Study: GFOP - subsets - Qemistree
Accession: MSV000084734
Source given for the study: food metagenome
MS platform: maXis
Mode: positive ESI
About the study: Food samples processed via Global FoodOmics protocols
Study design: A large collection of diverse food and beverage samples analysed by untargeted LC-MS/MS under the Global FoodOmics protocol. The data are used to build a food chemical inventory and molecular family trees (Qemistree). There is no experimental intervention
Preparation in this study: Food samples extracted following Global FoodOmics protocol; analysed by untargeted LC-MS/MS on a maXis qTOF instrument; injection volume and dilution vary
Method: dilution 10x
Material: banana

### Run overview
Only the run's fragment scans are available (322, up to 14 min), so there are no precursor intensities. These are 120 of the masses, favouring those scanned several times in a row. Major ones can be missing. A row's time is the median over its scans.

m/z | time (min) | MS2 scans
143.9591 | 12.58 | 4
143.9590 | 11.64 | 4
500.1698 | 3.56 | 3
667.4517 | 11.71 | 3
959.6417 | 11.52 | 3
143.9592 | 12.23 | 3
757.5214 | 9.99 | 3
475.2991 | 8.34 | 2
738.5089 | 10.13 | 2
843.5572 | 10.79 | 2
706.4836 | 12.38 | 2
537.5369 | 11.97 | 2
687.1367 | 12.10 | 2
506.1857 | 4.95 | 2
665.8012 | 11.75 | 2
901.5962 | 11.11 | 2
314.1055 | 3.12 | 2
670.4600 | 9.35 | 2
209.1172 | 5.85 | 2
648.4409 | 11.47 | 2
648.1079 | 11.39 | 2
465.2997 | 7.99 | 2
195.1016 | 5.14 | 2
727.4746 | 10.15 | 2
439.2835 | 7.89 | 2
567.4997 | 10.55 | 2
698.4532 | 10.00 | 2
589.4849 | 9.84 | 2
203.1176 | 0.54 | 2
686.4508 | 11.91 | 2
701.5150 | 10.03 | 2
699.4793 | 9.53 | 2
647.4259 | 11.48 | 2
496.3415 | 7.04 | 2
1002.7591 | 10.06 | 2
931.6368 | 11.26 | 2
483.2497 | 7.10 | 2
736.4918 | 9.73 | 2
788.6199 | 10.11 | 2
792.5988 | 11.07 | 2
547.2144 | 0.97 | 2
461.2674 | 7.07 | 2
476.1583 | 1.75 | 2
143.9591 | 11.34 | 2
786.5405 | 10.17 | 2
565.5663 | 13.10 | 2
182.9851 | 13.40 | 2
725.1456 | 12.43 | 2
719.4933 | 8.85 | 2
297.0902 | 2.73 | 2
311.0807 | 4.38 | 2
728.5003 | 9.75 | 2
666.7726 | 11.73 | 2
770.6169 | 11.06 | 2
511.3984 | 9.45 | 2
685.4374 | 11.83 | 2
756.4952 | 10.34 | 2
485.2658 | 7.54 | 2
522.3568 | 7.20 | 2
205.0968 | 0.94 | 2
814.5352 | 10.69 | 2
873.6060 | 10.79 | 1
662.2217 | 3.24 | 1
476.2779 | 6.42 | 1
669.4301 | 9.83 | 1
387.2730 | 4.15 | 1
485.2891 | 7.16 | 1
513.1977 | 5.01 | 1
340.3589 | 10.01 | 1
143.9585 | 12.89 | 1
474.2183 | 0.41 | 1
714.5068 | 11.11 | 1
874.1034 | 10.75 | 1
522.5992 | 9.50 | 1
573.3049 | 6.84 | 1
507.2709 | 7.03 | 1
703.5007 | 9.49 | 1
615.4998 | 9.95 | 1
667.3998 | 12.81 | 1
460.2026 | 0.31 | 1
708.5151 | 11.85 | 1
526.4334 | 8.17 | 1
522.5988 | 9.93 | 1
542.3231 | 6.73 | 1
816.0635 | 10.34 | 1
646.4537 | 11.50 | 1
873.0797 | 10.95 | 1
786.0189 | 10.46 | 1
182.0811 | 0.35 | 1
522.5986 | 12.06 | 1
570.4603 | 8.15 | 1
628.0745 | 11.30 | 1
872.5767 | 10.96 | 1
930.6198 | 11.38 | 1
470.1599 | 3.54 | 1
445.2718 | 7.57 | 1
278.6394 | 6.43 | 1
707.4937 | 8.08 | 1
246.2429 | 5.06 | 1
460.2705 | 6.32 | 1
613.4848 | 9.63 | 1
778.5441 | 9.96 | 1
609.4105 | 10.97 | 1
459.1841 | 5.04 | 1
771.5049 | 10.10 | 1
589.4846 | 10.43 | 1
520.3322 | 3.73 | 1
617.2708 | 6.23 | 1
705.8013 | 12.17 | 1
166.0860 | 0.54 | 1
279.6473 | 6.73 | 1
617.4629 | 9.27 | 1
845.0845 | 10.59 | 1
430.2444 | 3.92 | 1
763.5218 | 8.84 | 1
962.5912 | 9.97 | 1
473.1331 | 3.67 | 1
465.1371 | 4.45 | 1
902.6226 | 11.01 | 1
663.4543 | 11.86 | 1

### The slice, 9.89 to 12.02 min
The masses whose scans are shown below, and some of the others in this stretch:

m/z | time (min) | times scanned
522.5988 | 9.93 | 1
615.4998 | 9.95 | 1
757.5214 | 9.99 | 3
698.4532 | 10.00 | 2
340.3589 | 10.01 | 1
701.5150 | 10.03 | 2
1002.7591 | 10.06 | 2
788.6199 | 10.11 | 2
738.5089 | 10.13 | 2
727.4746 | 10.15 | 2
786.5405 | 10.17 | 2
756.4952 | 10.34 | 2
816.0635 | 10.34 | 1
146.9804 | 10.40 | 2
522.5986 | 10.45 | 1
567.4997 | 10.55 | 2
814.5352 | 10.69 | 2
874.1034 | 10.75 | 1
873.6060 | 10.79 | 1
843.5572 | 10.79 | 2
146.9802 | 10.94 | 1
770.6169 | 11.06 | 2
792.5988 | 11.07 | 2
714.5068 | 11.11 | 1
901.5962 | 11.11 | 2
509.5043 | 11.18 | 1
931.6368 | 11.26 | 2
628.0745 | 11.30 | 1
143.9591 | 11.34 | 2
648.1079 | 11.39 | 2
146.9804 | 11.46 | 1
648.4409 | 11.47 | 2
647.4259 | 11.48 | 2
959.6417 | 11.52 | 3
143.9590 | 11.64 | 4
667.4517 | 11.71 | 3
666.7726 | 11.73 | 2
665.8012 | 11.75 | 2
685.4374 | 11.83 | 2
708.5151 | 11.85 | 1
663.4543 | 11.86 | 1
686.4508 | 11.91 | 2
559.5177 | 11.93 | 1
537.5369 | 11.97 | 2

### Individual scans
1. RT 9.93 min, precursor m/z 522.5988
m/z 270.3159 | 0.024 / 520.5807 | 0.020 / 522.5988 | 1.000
Composition C36H76N+; not identified further. Confidence 0.97. Class: Organonitrogen compounds. This scan alone may not settle the call.
Annotated peaks: m/z 270.3159 C18H40N+; m/z 522.5988 precursor

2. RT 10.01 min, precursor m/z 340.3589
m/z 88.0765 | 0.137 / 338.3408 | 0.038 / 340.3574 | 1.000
C22H46NO+; most likely C22H45NO as [M+H]+. No structure assigned. Confidence 0.93.
Annotated peaks: m/z 88.0765 C4H10NO+; m/z 340.3574 precursor
Ranked candidates for C22H45NO [M+H]+: 4-octadecylmorpholine, CCCCCCCCCCCCCCCCCCN1CCOCC1, p=0.15; N-octadecylbutanamide, CCCCCCCCCCCCCCCCCCNC(=O)CCC, p=0.04; none of these, p=0.81

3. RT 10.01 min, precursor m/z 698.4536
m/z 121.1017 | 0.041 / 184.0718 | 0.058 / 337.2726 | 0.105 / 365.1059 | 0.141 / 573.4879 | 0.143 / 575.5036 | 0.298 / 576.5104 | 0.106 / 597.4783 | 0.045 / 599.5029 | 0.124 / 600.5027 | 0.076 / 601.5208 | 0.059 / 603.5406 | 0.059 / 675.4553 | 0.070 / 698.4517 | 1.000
Low-mass fragments fit 121.1017 C9H13+. No formula scored well. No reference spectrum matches.

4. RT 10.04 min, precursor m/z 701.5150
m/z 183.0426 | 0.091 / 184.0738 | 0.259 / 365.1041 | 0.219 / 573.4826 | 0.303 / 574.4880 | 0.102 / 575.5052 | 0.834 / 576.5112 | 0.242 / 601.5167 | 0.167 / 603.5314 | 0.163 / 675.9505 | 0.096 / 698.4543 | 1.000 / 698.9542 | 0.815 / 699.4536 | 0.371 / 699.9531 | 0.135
Composition C39H74O8P+; not identified further. Some main peaks are unassigned, so the spectrum may be mixed.

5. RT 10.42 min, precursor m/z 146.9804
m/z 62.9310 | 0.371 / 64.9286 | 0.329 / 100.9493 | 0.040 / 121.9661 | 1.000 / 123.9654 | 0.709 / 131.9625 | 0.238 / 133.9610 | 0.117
Likely inorganic or metal-containing ion. Confidence 0.80.

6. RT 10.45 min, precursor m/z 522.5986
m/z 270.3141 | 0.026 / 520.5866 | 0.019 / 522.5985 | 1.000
Ion formula probably C36H76N+. This scan alone may not settle the call. Confidence 0.82.
Annotated peaks: m/z 270.3141 C18H40N+; m/z 522.5985 precursor

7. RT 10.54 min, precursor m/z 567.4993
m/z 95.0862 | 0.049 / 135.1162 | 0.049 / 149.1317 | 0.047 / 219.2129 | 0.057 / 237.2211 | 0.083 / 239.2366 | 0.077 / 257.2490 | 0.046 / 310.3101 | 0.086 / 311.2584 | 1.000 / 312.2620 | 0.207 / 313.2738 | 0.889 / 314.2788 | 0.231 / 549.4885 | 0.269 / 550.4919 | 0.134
Ion formula probably C35H67O5+.
Annotated peaks: m/z 95.0862 C7H11+; m/z 135.1162 C10H15+; m/z 149.1317 C11H17+; m/z 219.2129 C16H27+; m/z 237.2211 C16H29O+; m/z 239.2366 C16H31O+; m/z 257.2490 C16H33O2+; m/z 311.2584 C19H35O3+; m/z 313.2738 C19H37O3+; m/z 549.4885 C35H65O4+ loss of H2O

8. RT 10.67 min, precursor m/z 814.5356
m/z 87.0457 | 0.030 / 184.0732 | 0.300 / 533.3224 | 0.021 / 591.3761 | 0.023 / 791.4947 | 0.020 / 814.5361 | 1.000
Composition C47H77NO8P+; not identified further. Confidence 0.91. Class: Glycerophospholipids. This scan alone may not settle the call.
Annotated peaks: m/z 87.0457 C4H7O2+; m/z 184.0732 C5H15NO4P+; m/z 814.5361 precursor

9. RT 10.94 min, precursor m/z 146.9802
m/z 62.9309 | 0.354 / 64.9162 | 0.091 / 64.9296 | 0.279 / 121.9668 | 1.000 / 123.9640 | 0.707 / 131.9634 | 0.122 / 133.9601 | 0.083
Likely inorganic or metal-containing ion. Confidence 0.80.

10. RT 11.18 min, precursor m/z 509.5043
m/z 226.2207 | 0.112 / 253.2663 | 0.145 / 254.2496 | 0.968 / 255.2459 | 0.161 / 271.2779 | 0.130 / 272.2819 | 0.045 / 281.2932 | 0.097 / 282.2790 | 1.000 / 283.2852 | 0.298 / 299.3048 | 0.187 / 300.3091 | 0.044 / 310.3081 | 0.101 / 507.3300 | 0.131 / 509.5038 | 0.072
Tentatively N-[2-(tetradecanoylamino)ethyl]hexadecanamide, CCCCCCCCCCCCCCCC(=O)NCCNC(=O)CCCCCCCCCCCCC or a related isomer (C32H64N2O2, [M+H]+). Confidence 0.50. Class: Fatty Acyls.
Annotated peaks: m/z 253.2663 C16H33N2+; m/z 254.2496 C16H32NO+; m/z 255.2459 C15H31N2O+; m/z 281.2932 C18H37N2+; m/z 282.2790 C18H36NO+; m/z 299.3048 C18H39N2O+; m/z 310.3081 C20H40NO+; m/z 509.5038 precursor

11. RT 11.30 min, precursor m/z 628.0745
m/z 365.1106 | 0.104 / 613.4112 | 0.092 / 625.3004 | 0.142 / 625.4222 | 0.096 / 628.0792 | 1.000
Likely inorganic or metal-containing ion. This scan alone may not settle the call. Confidence 0.78.

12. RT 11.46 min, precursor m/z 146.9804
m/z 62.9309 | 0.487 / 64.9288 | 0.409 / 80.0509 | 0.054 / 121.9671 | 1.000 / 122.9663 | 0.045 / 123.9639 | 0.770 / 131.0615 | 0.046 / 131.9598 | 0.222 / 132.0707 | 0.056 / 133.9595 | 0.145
Likely inorganic or metal-containing ion. Confidence 0.80.

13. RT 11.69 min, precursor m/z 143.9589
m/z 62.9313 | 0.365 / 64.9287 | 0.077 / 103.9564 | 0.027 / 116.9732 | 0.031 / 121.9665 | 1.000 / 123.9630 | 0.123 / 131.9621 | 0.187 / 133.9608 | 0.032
Likely inorganic or metal-containing ion. Confidence 0.80.

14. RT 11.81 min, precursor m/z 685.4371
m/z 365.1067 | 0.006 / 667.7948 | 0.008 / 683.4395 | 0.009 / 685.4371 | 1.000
Composition C42H63NaO4P+; not identified further. Another ion of the same compound would help confirm this.

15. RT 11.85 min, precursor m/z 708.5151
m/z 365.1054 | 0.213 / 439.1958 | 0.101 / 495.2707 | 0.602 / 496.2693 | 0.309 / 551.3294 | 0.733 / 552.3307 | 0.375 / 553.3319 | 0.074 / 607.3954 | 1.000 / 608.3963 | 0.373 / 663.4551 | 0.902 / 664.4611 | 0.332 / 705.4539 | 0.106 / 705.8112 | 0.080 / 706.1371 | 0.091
Mass differences fit C2H7N to 663.4551. Candidate ion formulas, none certain: C37H75NO9P+ 0.16. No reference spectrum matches.

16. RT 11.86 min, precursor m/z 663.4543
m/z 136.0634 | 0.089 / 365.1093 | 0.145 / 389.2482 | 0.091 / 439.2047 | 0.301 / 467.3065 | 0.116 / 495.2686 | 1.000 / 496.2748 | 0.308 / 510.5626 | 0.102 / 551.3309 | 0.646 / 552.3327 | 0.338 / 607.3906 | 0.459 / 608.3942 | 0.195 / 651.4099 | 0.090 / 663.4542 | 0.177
Tentative: Tris(2,4-di-tert-butylphenyl)phosphate (C42H63O4P, [M+H]+), CC(C)(C)c1ccc(OP(=O)(Oc2ccc(C(C)(C)C)cc2C(C)(C)C)Oc2ccc(C(C)(C)C)cc2C(C)(C)C)c(C(C)(C)C)c1, or a close isomer.
Annotated peaks: m/z 439.2047 C26H32O4P+; m/z 495.2686 C30H40O4P+; m/z 551.3309 C34H48O4P+; m/z 607.3906 C38H56O4P+ loss of C4H8; m/z 663.4542 precursor

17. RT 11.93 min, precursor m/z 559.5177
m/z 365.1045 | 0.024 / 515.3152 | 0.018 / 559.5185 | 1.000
Composition C34H68N2NaO2+; not identified further. Another ion of the same compound would help confirm this.

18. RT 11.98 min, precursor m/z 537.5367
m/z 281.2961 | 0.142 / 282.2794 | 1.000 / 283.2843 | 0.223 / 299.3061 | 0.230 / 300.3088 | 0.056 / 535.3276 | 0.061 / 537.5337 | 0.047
Tentatively N-[2-(hexadecanoylamino)ethyl]hexadecanamide, CCCCCCCCCCCCCCCC(=O)NCCNC(=O)CCCCCCCCCCCCCCC or a related isomer (C34H68N2O2, [M+H]+). Confidence 0.68.
Annotated peaks: m/z 281.2961 C18H37N2+; m/z 282.2794 C18H36NO+; m/z 299.3061 C18H39N2O+; m/z 537.5337 precursor

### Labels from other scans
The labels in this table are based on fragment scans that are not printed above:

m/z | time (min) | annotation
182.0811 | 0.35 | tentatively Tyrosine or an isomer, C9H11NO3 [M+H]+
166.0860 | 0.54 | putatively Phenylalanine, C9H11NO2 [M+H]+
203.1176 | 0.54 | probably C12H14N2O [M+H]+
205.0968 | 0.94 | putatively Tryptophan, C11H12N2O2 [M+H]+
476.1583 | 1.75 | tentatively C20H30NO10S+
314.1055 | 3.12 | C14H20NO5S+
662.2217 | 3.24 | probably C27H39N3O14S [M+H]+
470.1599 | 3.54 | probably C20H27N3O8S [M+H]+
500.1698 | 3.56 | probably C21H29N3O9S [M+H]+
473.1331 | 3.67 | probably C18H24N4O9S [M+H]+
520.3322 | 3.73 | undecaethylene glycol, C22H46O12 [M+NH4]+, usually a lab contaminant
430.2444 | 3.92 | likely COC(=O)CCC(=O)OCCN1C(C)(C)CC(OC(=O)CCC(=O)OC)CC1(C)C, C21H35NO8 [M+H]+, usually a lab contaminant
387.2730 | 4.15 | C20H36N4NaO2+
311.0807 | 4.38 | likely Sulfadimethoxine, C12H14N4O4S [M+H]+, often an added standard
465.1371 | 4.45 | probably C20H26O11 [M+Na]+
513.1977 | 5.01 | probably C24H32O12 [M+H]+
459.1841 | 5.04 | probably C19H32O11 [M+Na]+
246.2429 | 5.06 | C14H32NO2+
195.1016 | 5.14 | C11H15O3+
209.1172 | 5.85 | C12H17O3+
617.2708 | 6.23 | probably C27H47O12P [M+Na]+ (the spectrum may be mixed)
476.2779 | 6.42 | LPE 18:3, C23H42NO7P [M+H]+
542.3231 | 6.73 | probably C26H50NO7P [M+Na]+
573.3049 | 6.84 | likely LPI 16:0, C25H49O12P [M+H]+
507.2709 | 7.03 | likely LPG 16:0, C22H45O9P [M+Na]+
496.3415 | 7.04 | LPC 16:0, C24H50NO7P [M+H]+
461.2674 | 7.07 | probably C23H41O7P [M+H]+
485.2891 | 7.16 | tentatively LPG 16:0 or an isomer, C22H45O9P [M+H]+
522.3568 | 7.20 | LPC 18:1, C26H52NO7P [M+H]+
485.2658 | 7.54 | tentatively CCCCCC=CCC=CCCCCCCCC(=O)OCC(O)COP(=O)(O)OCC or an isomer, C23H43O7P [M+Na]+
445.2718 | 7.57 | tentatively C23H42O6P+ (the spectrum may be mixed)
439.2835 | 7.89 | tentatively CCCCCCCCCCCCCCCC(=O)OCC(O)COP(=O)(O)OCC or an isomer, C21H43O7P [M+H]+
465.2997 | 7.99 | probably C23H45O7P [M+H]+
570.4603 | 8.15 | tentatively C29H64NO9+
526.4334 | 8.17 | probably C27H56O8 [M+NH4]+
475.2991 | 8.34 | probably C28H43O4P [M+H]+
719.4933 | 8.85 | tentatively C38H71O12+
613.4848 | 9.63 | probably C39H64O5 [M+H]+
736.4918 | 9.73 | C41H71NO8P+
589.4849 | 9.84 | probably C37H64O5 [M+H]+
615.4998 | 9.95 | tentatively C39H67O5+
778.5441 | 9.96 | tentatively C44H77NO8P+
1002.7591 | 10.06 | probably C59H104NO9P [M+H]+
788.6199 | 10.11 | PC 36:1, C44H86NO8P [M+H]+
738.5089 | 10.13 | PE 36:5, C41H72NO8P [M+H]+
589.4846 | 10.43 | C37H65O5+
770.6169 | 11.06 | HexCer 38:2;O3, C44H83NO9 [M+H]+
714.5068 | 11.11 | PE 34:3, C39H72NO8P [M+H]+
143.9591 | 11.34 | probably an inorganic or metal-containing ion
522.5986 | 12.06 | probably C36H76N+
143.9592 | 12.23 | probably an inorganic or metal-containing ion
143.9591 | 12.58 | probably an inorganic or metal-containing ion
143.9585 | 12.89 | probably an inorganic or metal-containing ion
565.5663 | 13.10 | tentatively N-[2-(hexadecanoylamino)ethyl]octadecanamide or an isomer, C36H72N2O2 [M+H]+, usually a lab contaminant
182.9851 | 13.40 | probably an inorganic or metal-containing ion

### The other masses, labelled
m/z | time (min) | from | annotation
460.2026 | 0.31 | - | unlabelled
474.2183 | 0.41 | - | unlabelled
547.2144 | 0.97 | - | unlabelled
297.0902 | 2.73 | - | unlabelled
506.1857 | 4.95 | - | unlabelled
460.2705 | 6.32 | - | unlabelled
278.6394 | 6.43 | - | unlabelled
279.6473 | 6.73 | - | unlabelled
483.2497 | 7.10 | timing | probably [M+Na]+ of the molecule that gives 461.2674 (C23H41O7P)
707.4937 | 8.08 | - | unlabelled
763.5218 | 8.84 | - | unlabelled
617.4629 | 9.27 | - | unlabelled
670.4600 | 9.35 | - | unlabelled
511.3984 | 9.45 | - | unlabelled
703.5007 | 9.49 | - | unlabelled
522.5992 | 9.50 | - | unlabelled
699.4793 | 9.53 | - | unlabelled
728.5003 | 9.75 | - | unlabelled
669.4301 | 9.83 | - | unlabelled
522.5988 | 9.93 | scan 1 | probably C36H76N+
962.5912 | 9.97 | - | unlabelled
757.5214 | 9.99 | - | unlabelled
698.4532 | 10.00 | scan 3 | unlabelled
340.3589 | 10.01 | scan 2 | probably C22H45NO [M+H]+
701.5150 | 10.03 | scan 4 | probably C39H74O8P+ (the spectrum may be mixed)
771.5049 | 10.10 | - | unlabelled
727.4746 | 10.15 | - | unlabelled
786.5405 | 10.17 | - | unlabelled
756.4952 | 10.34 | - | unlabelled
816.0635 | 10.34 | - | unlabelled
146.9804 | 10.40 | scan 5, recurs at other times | probably an inorganic or metal-containing ion (perhaps background, or a peak's tail)
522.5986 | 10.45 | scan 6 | tentatively C36H76N+
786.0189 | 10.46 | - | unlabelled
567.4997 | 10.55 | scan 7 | tentatively C35H67O5+
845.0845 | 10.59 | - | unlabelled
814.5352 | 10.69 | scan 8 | probably C47H77NO8P+
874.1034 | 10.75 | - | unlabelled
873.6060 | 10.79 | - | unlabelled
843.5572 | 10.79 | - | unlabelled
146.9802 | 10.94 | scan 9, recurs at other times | probably an inorganic or metal-containing ion (perhaps background, or a peak's tail)
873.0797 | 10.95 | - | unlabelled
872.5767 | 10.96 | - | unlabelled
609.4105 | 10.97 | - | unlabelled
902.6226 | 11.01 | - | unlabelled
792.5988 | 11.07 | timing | probably [M+Na]+ of the molecule that gives 770.6169 (HexCer 38:2;O3)
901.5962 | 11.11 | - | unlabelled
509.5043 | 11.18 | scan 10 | tentatively N-[2-(tetradecanoylamino)ethyl]hexadecanamide or an isomer, C32H64N2O2 [M+H]+, usually a lab contaminant
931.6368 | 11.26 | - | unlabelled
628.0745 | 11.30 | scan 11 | probably an inorganic or metal-containing ion
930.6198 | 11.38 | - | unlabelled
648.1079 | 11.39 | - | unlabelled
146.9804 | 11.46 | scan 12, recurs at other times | probably an inorganic or metal-containing ion (perhaps background, or a peak's tail)
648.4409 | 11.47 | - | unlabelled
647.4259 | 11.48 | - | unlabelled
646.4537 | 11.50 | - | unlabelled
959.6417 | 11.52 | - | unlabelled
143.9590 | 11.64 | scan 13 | probably an inorganic or metal-containing ion
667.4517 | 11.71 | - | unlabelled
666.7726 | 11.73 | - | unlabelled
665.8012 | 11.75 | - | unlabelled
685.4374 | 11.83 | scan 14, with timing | probably [M+Na]+ of the molecule that gives 663.4543 (tentatively Tris(2,4-di-tert-butylphenyl)phosphate or an isomer), usually a lab contaminant
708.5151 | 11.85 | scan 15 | unlabelled
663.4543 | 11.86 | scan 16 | tentatively Tris(2,4-di-tert-butylphenyl)phosphate or an isomer, C42H63O4P [M+H]+, usually a lab contaminant
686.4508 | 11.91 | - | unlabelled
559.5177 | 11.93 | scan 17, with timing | probably [M+Na]+ of the molecule that gives 537.5369 (tentatively N-[2-(hexadecanoylamino)ethyl]hexadecanamide or an isomer), usually a lab contaminant
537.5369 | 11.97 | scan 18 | tentatively N-[2-(hexadecanoylamino)ethyl]hexadecanamide or an isomer, C34H68N2O2 [M+H]+, usually a lab contaminant
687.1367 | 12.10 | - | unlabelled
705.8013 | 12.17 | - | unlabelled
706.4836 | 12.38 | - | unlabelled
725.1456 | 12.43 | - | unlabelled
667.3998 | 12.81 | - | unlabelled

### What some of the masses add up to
- At 7.07 min, 2 masses probably come from one molecule, C23H41O7P: 461.2674 [M+H]+ and 483.2497 [M+Na]+.
- At 11.06 min, 2 masses probably come from one molecule, HexCer 38:2;O3 (C44H83NO9): 770.6169 [M+H]+ and 792.5988 [M+Na]+.
- At 11.86 min, 2 masses probably come from one molecule, tentatively Tris(2,4-di-tert-butylphenyl)phosphate or an isomer (C42H63O4P), usually a lab contaminant: 663.4543 [M+H]+ and 685.4374 [M+Na]+.
- At 11.97 min, 2 masses probably come from one molecule, tentatively N-[2-(hexadecanoylamino)ethyl]hexadecanamide or an isomer (C34H68N2O2), usually a lab contaminant: 537.5369 [M+H]+ and 559.5177 [M+Na]+.